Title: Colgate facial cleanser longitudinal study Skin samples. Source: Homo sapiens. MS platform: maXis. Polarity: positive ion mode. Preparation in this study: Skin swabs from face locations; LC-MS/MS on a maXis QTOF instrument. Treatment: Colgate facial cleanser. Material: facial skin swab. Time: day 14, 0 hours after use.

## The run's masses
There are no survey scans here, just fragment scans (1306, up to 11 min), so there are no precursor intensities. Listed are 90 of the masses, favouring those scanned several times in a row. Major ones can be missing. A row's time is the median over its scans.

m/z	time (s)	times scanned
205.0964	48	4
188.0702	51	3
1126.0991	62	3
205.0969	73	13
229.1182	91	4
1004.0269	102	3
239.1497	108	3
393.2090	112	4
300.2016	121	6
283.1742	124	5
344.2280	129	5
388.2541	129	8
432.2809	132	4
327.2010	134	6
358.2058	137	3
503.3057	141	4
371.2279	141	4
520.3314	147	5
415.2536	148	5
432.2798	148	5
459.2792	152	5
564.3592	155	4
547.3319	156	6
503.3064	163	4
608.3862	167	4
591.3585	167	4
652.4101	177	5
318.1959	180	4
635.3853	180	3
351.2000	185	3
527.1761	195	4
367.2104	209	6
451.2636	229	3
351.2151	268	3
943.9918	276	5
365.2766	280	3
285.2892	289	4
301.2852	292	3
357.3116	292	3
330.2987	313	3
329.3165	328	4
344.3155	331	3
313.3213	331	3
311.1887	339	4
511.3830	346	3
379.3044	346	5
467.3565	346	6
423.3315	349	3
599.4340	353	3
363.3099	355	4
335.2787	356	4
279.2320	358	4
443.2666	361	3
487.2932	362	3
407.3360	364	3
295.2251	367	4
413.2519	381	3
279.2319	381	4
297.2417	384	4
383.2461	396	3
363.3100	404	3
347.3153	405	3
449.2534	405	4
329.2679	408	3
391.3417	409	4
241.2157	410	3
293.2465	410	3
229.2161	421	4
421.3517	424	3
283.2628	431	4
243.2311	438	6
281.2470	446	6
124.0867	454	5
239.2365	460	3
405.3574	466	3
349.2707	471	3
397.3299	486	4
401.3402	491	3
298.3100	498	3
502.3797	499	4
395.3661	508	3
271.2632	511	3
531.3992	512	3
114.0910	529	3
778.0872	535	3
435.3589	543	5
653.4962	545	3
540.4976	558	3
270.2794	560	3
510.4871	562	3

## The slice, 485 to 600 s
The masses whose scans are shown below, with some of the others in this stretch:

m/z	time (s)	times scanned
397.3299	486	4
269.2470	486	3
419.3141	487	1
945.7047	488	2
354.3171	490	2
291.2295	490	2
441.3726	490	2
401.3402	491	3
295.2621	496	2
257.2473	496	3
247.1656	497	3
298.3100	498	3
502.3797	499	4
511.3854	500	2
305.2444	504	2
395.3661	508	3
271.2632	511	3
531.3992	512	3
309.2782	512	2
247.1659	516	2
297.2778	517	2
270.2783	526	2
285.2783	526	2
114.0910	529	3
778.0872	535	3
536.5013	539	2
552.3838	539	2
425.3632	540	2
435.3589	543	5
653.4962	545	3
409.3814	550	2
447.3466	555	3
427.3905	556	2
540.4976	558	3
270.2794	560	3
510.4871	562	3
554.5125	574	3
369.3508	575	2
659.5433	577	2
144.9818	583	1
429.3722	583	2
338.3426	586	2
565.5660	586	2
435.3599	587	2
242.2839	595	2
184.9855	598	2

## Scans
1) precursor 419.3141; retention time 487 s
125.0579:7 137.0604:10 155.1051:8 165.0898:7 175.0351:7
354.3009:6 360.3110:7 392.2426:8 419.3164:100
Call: Composition C24H44NaO4+; not identified further. This ion alone may not settle the call. Estimated probability 0.97.
Assigned peaks:
  125.0579: C5H10NaO2+
  137.0604: C8H9O2+
  155.1051: C7H16NaO2+
  419.3164: C24H44NaO4+ (precursor)

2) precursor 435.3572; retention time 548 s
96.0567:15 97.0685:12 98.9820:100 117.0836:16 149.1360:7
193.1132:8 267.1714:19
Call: Best ion formula, uncertain: C24H52O4P+. Some main peaks are unassigned, so the spectrum may be mixed.

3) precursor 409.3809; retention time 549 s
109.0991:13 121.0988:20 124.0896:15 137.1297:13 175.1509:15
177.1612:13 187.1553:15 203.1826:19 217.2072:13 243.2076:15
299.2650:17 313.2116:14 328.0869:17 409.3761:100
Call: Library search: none. No confident formula.

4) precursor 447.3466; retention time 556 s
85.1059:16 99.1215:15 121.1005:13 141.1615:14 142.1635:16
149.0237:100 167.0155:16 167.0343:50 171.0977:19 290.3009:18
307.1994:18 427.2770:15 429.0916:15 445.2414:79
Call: Ion C28H47O4+, likely [M+H]+ of C28H46O4; structure open. Some main peaks are unassigned, so the spectrum may be mixed.

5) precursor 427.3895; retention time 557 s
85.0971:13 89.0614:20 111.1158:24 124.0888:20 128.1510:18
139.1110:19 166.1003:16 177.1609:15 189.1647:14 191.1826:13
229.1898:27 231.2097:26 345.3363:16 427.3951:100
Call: Composition C30H51O+; not identified further. This scan alone may not settle the call.

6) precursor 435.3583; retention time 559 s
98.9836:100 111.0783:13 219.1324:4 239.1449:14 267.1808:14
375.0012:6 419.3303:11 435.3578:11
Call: Likely Tris(2-ethylhexyl)phosphate, CCCCC(CC)COP(=O)(OCC(CC)CCCC)OCC(CC)CCCC or a close isomer (C24H51O4P, [M+H]+). Estimated probability 0.78.
Assigned peaks:
  98.9836: H4O4P+
  419.3303: C23H48O4P+ (loss of CH4)
  435.3578: C24H52O4P+ (precursor)
Structure candidates for C24H51O4P [M+H]+, most likely first:
  Tris(2-ethylhexyl)phosphate, CCCCC(CC)COP(=O)(OCC(CC)CCCC)OCC(CC)CCCC: 21%
  not listed: 79%

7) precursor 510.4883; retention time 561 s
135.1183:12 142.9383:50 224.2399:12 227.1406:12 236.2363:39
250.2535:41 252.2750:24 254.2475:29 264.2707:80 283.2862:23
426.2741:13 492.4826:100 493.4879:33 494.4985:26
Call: Composition C32H64NO3+; not identified further. This scan alone may not settle the call.

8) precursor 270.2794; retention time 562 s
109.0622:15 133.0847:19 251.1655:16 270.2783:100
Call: Best ion formula, uncertain: C17H36NO+. This scan alone may not settle the call.

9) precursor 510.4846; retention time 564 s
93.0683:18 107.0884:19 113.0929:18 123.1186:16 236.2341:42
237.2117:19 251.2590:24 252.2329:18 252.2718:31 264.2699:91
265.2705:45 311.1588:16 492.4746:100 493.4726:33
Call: Ion C32H64NO3+, likely [M+H]+ of C32H63NO3; structure open. Some main peaks are unassigned, so the spectrum may be mixed.

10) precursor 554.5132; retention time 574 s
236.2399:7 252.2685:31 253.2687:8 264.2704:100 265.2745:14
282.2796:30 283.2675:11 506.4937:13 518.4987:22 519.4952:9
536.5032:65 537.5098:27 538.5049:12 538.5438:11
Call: Ion C34H68NO4+, likely [M+H]+ of C34H67NO4; structure open. Estimated probability 0.90.
Assigned peaks:
  252.2685: C17H34N+
  264.2704: C18H34N+
  282.2796: C18H36NO+
  506.4937: C33H64NO2+ (loss of CH4O2)
  536.5032: C34H66NO3+ (loss of H2O)

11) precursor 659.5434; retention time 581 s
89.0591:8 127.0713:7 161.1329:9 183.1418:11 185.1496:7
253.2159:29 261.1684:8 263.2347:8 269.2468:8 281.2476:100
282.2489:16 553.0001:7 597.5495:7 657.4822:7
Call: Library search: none. No confident formula. Fragments with one fitting formula: 161.1329 C12H17+, 89.0591 C4H9O2+.

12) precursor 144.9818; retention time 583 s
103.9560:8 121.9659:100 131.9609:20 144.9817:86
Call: Reads as inorganic or metal-containing ion. Estimated probability 0.80.

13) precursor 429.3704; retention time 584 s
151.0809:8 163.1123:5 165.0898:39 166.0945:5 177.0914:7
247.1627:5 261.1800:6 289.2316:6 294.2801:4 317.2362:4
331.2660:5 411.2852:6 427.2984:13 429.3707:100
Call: Composition C29H49O2+; not identified further. This scan alone may not settle the call.

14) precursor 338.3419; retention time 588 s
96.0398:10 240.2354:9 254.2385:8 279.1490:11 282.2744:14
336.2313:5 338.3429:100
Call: Composition C22H44NO+; not identified further. This scan alone may not settle the call.

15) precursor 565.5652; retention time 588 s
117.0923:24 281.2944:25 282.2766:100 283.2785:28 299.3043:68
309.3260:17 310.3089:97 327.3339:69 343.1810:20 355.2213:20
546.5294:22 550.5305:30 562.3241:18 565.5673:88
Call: Composition C36H73N2O2+; not identified further. This scan alone may not settle the call.

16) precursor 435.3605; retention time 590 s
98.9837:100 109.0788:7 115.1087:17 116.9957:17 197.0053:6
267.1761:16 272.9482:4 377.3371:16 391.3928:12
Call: Ion C24H52O4P+, likely [M+H]+ of C24H51O4P; structure open. Estimated probability 0.89. Class: Organic phosphoric acids and derivatives. This scan alone may not settle the call.
Assigned peaks:
  98.9837: H4O4P+
Structure candidates for C24H51O4P [M+H]+, most likely first:
  Tris(2-ethylhexyl)phosphate, CCCCC(CC)COP(=O)(OCC(CC)CCCC)OCC(CC)CCCC: 43%
  didodecyl hydrogen phosphate, CCCCCCCCCCCCOP(=O)(O)OCCCCCCCCCCCC: 4%
  trioctyl phosphate, CCCCCCCCOP(=O)(OCCCCCCCC)OCCCCCCCC: 3%
  not listed: 50%

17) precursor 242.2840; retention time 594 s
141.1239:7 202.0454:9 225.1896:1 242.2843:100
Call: Composition C16H36N+; not identified further.

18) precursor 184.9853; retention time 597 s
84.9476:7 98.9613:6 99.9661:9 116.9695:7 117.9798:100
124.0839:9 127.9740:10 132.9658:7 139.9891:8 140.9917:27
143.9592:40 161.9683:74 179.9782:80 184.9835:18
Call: Reads as inorganic or metal-containing ion. Estimated probability 0.80.

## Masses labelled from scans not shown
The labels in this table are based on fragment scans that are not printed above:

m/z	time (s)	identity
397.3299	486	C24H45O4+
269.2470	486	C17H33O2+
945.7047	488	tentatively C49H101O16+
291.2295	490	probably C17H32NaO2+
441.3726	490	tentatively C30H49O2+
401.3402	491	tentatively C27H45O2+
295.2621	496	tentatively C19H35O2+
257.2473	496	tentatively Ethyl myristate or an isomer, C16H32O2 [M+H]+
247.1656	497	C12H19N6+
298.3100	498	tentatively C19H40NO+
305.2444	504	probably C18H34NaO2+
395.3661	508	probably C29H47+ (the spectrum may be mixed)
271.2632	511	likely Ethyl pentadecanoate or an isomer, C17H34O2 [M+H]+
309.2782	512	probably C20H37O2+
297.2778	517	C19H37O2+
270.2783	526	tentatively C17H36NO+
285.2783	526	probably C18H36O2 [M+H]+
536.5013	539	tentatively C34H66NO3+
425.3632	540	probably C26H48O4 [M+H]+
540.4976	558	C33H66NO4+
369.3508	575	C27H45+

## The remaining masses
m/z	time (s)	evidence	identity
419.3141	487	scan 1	probably C24H44NaO4+
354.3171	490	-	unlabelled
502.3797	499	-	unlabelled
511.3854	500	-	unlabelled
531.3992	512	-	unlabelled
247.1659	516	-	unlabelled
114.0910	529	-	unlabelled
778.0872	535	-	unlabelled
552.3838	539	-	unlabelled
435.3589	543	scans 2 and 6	likely Tris(2-ethylhexyl)phosphate or an isomer, C24H51O4P [M+H]+, usually a lab contaminant
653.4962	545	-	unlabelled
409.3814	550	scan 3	unlabelled
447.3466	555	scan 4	probably C28H46O4 [M+H]+ (the spectrum may be mixed)
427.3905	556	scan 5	probably C30H51O+
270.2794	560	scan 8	tentatively C17H36NO+
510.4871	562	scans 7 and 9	probably C32H63NO3 [M+H]+ (the spectrum may be mixed)
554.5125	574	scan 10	probably C34H67NO4 [M+H]+
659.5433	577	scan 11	unlabelled
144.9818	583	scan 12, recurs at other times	probably an inorganic or metal-containing ion (perhaps background, or a peak's tail)
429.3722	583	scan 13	probably C29H49O2+
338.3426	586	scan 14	probably C22H44NO+
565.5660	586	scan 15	probably C36H73N2O2+
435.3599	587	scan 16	probably C24H51O4P [M+H]+
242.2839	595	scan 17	probably C16H36N+
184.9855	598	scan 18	probably an inorganic or metal-containing ion